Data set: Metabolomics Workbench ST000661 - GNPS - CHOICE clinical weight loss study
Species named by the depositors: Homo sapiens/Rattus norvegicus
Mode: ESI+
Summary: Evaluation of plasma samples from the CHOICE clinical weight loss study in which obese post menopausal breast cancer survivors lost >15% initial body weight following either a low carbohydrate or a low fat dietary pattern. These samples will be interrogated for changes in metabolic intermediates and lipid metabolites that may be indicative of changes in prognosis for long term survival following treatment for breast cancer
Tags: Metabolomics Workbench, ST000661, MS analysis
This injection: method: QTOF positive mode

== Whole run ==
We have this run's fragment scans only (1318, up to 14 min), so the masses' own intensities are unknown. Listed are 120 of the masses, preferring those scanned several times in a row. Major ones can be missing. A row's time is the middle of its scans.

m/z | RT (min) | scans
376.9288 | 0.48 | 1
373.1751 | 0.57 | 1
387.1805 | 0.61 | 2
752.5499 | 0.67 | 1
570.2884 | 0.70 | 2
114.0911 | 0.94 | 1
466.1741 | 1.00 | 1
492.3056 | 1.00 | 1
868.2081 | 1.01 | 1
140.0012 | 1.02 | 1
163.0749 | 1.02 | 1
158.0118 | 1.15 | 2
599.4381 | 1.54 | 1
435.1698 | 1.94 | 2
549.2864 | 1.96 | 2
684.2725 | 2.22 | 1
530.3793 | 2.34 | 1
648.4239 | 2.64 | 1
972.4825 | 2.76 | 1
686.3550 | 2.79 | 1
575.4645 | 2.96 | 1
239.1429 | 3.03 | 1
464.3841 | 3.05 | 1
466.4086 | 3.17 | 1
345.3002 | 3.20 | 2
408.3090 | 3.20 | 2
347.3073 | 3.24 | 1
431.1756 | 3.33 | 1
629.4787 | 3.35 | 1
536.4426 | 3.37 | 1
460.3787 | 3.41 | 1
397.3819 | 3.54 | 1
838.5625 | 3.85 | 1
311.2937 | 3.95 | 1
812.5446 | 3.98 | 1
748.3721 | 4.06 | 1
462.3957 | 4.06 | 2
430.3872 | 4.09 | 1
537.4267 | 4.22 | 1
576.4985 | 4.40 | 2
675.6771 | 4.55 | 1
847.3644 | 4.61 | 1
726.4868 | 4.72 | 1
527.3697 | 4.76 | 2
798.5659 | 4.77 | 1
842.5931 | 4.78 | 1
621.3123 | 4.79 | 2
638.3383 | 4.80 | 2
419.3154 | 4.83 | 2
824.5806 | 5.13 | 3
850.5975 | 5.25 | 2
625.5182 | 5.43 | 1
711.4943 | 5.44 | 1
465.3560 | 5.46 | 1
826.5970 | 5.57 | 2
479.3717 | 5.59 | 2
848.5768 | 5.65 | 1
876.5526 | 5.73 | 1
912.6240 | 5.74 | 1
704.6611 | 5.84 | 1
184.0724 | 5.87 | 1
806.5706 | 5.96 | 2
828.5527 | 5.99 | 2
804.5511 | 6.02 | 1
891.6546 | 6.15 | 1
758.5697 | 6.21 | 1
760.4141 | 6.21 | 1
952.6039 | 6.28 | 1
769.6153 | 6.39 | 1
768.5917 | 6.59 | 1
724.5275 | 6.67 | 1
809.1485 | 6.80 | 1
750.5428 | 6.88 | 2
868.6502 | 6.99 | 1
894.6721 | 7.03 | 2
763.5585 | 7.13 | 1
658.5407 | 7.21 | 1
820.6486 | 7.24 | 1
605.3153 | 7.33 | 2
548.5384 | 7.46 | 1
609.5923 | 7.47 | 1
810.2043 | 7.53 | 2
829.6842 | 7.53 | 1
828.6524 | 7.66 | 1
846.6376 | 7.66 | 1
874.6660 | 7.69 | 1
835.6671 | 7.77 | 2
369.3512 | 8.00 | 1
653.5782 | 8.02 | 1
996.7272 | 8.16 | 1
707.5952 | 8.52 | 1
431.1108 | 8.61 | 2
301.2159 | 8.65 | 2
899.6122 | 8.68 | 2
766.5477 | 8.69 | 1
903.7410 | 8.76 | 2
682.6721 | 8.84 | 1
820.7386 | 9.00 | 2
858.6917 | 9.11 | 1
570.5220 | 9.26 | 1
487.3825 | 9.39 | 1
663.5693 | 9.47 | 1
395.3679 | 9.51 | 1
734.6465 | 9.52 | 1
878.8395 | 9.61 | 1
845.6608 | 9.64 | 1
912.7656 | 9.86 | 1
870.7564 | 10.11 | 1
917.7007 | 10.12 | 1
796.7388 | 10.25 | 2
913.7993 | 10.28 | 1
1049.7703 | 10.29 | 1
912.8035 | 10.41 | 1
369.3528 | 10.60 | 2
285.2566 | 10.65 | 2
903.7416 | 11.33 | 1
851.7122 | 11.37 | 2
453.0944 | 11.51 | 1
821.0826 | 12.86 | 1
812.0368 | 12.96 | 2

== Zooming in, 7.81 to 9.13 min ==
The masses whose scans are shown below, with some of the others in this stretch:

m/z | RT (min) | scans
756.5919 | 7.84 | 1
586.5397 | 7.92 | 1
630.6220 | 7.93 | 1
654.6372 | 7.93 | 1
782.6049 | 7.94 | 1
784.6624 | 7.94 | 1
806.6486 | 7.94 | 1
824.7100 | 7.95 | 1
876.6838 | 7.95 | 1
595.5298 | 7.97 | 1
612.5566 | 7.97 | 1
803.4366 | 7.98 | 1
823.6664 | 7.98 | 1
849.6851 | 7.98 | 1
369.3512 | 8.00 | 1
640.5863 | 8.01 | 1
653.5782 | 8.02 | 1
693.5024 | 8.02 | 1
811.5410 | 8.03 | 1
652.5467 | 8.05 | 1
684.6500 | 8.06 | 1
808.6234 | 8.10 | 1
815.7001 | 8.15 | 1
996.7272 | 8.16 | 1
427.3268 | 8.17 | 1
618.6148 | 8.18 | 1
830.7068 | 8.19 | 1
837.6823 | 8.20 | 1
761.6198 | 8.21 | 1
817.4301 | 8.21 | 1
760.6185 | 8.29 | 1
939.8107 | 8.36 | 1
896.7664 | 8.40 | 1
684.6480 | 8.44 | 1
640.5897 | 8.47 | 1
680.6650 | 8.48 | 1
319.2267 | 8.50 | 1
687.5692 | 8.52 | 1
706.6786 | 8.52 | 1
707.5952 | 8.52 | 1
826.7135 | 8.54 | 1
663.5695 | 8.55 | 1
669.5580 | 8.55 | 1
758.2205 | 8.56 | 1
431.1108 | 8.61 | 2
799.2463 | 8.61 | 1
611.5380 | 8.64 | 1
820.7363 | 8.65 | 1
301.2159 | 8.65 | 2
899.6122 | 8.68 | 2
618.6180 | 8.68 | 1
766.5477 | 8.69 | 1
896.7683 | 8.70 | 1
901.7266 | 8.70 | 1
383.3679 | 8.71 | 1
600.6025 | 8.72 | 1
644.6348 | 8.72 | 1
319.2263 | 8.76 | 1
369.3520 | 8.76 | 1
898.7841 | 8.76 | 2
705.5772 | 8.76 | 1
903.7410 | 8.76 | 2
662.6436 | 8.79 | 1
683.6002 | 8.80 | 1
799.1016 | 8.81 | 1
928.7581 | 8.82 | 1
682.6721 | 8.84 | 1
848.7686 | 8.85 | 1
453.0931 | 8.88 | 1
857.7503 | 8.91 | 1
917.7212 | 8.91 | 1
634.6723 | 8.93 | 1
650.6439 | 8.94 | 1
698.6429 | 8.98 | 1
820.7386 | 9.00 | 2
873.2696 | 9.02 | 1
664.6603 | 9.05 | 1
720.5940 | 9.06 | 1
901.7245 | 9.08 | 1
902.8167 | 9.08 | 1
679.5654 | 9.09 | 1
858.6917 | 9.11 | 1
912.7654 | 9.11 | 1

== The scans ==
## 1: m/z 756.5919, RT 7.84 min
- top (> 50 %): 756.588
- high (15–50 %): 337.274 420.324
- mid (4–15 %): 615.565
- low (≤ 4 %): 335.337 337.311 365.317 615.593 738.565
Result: Assigned ions: 420.324 C22H47NO4P+, 365.317 C20H46O3P+, 337.274 C21H37O3+. C43H83NO7P+; most likely C43H82NO7P as [M+H]+. No structure assigned. Estimated probability 0.97.

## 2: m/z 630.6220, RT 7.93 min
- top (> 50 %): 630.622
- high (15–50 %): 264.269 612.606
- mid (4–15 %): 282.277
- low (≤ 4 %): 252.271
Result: Fragment formulas: 612.606 C42H78NO+, 264.269 C18H34N+. The fragments point to ceramide: Cer 18:1;O2/24:1, C42H81NO3, [M+H-H2O]+. Double-bond positions are not determined.

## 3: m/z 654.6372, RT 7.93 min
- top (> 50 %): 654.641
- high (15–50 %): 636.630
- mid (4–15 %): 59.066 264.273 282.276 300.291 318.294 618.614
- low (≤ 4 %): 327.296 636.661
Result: Precursor loses H2O to 636.630, 2 H2O to 618.614. Formula candidates: C41H84NO4+ 0.90. If right, neutral C41H83NO4, [M+H]+. Assuming C41H84NO4+: fragment formulas: 636.630 C41H82NO3+, 300.291 C18H38NO2+. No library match.

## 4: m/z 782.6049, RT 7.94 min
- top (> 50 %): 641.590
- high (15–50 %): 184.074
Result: Best ion formula, uncertain: C45H85NO7P+. Estimated probability 0.85. Class: Glycerophospholipids. A better scan would help confirm this.

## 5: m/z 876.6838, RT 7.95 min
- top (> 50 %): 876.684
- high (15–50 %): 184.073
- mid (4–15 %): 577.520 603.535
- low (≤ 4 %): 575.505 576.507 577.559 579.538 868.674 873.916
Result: Fragment formulas: 577.520 C37H69O4+, 184.073 C5H15NO4P+. ether phosphatidylcholine; PC O-44:6; C52H94NO7P; [M+H]+. Only the total of carbons and double bonds is known.

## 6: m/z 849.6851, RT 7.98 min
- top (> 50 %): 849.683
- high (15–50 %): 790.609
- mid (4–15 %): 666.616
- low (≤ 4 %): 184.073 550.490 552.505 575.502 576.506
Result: [M+Na]+ of SM 43:2;O2, C48H95N2O6P. Estimated probability 0.97.

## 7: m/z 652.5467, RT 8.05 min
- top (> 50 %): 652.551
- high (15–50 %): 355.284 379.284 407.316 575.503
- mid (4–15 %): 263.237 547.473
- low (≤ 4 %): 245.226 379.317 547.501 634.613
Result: Fragment formulas: 379.284 C23H39O4+, 355.284 C21H39O4+. Best ion formula, uncertain: C39H74NO6+.

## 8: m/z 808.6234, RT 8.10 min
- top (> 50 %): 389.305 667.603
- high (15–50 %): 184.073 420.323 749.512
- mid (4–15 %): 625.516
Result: Fragment formulas: 667.603 C45H79O3+, 420.323 C22H47NO4P+, 389.305 C25H41O3+. Ion formula C47H87NO7P+; adduct and structure open. Estimated probability 0.99. Class: Glycerophospholipids.

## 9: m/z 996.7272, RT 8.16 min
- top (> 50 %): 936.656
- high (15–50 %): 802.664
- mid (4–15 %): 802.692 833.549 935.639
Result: Probably Hex2Cer 42:1;O2, C54H103NO13, as [M+Na]+. Another ion of the same compound would help confirm this. Estimated probability 0.72.

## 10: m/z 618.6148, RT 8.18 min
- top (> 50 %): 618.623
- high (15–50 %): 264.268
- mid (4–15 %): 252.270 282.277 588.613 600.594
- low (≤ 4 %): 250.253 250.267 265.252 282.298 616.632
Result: C41H80NO2+; most likely C41H81NO3 as [M+H-H2O]+. No structure assigned. Estimated probability 0.95.

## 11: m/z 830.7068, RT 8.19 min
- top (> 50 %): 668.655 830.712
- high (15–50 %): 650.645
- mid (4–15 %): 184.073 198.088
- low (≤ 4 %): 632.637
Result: Fragment formulas: 668.655 C42H86NO4+, 650.645 C42H84NO3+. C48H96NO9+; most likely C48H95NO9 as [M+H]+. No structure assigned. Estimated probability 0.94. Class: Sphingolipids.

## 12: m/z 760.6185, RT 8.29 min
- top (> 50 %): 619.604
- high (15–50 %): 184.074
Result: Peaks explained: 619.604 C41H79O3+, 184.074 C5H15NO4P+. Ion formula C43H87NO7P+; adduct and structure open. Estimated probability 0.96.

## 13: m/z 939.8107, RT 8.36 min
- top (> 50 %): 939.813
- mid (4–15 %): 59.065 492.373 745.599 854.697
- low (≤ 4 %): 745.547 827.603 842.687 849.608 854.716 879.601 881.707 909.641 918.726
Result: Ion formula C59H107N2O6+; adduct and structure open. Another ion of the same compound would help confirm this.

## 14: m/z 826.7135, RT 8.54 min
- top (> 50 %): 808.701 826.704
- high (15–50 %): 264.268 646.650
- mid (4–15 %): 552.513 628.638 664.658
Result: Precursor loses H2O to 808.701, C6H12O6 to 646.650. No formula scored well. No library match.

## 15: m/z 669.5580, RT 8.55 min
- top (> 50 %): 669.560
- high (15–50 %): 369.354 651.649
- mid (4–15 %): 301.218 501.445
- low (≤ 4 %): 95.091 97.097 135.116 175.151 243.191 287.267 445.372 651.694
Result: Ion formula C42H78KO3+; adduct and structure open. Another ion of the same compound would help confirm this. Estimated probability 0.96.

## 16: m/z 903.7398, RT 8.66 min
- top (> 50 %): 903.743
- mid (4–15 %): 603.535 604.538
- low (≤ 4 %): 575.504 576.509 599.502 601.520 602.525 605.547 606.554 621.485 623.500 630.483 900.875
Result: Best ion formula, uncertain: C57H100NaO6+.

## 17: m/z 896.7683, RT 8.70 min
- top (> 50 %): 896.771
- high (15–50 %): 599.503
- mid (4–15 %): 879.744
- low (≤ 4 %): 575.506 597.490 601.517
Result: Assigned product ions: 879.744 C57H99O6+, 601.517 C39H69O4+, 599.503 C39H67O4+, 597.490 C39H65O4+. Level 3: TG 54:6 | C57H98O6 | [M+NH4]+.

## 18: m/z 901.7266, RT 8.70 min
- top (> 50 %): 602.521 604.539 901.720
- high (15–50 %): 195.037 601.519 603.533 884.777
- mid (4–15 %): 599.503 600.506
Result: Elutes with scan 17, and the two masses fit one molecule, C57H98O6, as [M+NH4]+ there and [M+Na]+ here. That would make the ion C57H98NaO6+.

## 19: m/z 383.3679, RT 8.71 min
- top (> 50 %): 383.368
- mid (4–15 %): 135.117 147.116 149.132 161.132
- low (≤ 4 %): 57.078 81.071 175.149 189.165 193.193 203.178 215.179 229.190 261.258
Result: Peaks explained: 161.132 C12H17+, 147.116 C11H15+, 135.117 C10H15+. Ion formula C28H47+; adduct and structure open. Estimated probability 1.00. Class: Steroids and steroid derivatives.

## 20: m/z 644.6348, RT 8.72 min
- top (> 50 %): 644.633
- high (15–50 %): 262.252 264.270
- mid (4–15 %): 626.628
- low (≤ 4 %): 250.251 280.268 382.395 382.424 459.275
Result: Fragment formulas: 264.270 C18H34N+, 262.252 C18H32N+. Cer 43:2;O2, C43H83NO3, [M+H-H2O]+; ceramide by its class-specific fragments.

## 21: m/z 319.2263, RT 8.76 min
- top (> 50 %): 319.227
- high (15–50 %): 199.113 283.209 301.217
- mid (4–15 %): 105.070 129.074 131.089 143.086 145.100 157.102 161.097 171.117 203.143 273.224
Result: Peaks explained: 301.217 C20H29O2+, 171.117 C13H15+, 161.097 C11H13O+, 157.102 C12H13+, 143.086 C11H11+, 105.070 C8H9+. Ion formula C20H31O3+; adduct and structure open. Estimated probability 1.00.

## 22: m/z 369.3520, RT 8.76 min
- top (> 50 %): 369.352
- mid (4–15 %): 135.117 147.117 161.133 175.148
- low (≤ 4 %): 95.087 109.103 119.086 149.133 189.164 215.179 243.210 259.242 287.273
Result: Peaks explained: 175.148 C13H19+, 161.133 C12H17+, 147.117 C11H15+, 135.117 C10H15+. Ion formula C27H45+; adduct and structure open. May be an in-source fragment. Estimated probability 1.00.

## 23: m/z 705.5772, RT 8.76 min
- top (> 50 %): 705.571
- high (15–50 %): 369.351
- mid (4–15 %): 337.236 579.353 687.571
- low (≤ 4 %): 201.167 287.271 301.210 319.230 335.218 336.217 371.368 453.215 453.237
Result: Formula candidates: C42H77N2O6+ 0.10. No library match.

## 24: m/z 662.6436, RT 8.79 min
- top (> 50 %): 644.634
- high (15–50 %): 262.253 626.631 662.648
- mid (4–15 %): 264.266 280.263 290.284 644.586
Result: Comes out with scan 20, and together they fit one molecule, C43H83NO3, as [M+H-H2O]+ there and [M+H]+ here. The ion is then C43H84NO3+.

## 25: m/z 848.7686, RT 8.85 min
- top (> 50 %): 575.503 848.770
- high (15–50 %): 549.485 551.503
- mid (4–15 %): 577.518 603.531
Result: Fragments: 577.518 C37H69O4+, 575.503 C37H67O4+, 551.503 C35H67O4+. [M+NH4]+ of TG 50:2, C53H98O6 (rule-based lipid annotation). Sum composition; the individual chains are not resolved.

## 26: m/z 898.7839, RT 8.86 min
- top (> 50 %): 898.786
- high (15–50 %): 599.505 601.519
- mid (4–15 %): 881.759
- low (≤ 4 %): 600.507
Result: Peaks explained: 881.759 C57H101O6+, 601.519 C39H69O4+, 599.505 C39H67O4+. triacylglycerol; TG 54:5; C57H100O6; [M+NH4]+. Sum composition; the individual chains are not resolved.

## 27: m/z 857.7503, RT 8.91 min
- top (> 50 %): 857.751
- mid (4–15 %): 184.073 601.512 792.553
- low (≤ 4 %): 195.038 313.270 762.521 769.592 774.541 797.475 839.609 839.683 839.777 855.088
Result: sphingomyelin; SM 45:1;O2; C50H101N2O6P; [M+H]+. Only the total of carbons and double bonds is known.

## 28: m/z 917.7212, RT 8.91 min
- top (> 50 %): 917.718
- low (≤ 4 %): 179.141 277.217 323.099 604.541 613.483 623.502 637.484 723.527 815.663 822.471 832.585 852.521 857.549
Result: Best ion formula, uncertain: C57H98NaO7+.

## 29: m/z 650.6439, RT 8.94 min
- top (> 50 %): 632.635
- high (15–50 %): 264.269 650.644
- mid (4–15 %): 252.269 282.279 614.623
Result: Fragments: 632.635 C42H82NO2+, 614.623 C42H80NO+, 282.279 C18H36NO+, 264.269 C18H34N+. [M+H]+ of Cer 18:1;O2/24:0, C42H83NO3 (rule-based lipid annotation).

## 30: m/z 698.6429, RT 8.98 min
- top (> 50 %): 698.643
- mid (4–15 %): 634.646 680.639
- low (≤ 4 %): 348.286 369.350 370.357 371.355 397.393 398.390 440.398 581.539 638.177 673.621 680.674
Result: Best ion formula, uncertain: C46H84NO3+. A better scan would help confirm this.

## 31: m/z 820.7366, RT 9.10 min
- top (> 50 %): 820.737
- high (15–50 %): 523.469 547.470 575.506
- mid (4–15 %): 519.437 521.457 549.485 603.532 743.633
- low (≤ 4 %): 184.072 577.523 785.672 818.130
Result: Fragments: 575.506 C37H67O4+, 547.470 C35H63O4+, 521.457 C33H61O4+. [M+NH4]+ of TG 48:2, C51H94O6 (rule-based lipid annotation). Sum composition; the individual chains are not resolved.

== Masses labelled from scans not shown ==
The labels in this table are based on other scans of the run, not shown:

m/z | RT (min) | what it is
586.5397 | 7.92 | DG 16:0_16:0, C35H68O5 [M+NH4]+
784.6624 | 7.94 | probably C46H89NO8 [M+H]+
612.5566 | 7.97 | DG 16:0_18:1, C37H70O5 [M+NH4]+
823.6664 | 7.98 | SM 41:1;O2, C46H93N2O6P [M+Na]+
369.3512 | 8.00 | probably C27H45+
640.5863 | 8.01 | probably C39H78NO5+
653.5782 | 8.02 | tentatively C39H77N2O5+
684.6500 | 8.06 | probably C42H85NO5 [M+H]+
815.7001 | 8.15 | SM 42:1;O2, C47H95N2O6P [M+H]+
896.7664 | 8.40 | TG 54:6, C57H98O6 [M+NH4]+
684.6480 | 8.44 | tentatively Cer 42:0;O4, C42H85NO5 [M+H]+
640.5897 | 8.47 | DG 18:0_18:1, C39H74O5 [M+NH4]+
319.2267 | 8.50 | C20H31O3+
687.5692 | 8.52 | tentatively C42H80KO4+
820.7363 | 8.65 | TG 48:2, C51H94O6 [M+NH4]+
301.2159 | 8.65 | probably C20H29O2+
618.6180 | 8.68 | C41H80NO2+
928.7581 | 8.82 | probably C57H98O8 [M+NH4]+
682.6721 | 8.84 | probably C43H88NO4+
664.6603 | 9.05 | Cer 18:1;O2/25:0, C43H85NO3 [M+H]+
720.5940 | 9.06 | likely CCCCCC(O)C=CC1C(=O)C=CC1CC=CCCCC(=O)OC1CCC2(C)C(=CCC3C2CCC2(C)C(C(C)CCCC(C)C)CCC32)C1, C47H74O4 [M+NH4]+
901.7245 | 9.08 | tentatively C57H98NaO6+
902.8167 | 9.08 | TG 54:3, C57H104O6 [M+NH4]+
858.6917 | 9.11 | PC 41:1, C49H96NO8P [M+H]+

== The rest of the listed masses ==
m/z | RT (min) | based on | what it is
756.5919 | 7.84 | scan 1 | probably C43H82NO7P [M+H]+
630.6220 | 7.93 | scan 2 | Cer 18:1;O2/24:1, C42H81NO3 [M+H-H2O]+
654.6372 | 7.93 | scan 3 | unknown
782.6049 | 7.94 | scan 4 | tentatively C45H85NO7P+
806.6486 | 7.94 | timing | probably [M+Na]+ of the molecule that gives 784.6624 (C46H89NO8)
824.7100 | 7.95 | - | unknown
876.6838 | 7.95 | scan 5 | PC O-44:6, C52H94NO7P [M+H]+
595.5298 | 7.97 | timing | probably [M+H]+ of the molecule that gives 612.5566 (DG 16:0_18:1)
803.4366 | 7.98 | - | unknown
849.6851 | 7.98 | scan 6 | SM 43:2;O2, C48H95N2O6P [M+Na]+
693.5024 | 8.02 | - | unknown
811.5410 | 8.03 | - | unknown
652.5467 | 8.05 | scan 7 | tentatively C39H74NO6+
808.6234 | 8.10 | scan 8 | C47H87NO7P+
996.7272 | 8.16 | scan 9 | likely Hex2Cer 42:1;O2, C54H103NO13 [M+Na]+
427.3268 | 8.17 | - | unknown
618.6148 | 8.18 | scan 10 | probably C41H81NO3 [M+H-H2O]+
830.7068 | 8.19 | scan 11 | probably C48H95NO9 [M+H]+
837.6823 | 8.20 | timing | probably [M+Na]+ of the molecule that gives 815.7001 (SM 42:1;O2)
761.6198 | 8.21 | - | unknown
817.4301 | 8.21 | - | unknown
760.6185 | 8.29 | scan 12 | C43H87NO7P+
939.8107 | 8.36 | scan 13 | probably C59H107N2O6+
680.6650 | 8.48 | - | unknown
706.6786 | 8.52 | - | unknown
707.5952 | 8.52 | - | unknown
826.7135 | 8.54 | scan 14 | unknown
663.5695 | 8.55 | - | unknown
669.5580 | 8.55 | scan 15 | probably C42H78KO3+
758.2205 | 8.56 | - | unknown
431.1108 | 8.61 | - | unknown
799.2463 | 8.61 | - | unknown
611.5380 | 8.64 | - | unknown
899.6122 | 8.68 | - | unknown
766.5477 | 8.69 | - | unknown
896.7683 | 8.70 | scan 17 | TG 54:6, C57H98O6 [M+NH4]+
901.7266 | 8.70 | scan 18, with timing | probably [M+Na]+ of the molecule that gives 896.7683 (TG 54:6)
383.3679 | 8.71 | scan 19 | C28H47+
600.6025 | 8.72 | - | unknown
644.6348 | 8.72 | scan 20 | Cer 43:2;O2, C43H83NO3 [M+H-H2O]+
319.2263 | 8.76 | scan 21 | C20H31O3+
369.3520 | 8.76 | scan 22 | C27H45+
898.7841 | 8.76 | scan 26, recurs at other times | TG 54:5, C57H100O6 [M+NH4]+ (perhaps background, or a peak's tail)
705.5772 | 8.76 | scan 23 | unknown
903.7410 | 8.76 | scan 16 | tentatively C57H100NaO6+
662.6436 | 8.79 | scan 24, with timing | probably [M+H]+ of the molecule that gives 644.6348 (Cer 43:2;O2)
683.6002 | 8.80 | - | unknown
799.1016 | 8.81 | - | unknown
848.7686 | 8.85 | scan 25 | TG 50:2, C53H98O6 [M+NH4]+
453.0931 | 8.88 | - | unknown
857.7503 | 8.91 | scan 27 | SM 45:1;O2, C50H101N2O6P [M+H]+
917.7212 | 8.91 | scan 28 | tentatively C57H98NaO7+
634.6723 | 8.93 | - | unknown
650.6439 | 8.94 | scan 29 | Cer 18:1;O2/24:0, C42H83NO3 [M+H]+
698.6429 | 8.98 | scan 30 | tentatively C46H84NO3+
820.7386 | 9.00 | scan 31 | TG 48:2, C51H94O6 [M+NH4]+
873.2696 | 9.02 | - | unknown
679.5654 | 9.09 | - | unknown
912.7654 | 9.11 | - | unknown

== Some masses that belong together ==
- At 7.94 min, 2 masses probably come from one molecule, C46H89NO8: 784.6624 [M+H]+ and 806.6486 [M+Na]+.
- At 7.97 min, 2 masses probably come from one molecule, DG 16:0_18:1 (C37H70O5): 612.5566 [M+NH4]+ and 595.5298 [M+H]+.
- At 8.15 min, 2 masses probably come from one molecule, SM 42:1;O2 (C47H95N2O6P): 815.7001 [M+H]+ and 837.6823 [M+Na]+.
- At 8.70 min, 2 masses probably come from one molecule, TG 54:6 (C57H98O6): 896.7683 [M+NH4]+ and 901.7266 [M+Na]+.
- At 8.72 min, 2 masses probably come from one molecule, Cer 43:2;O2 (C43H83NO3): 644.6348 [M+H-H2O]+ and 662.6436 [M+H]+.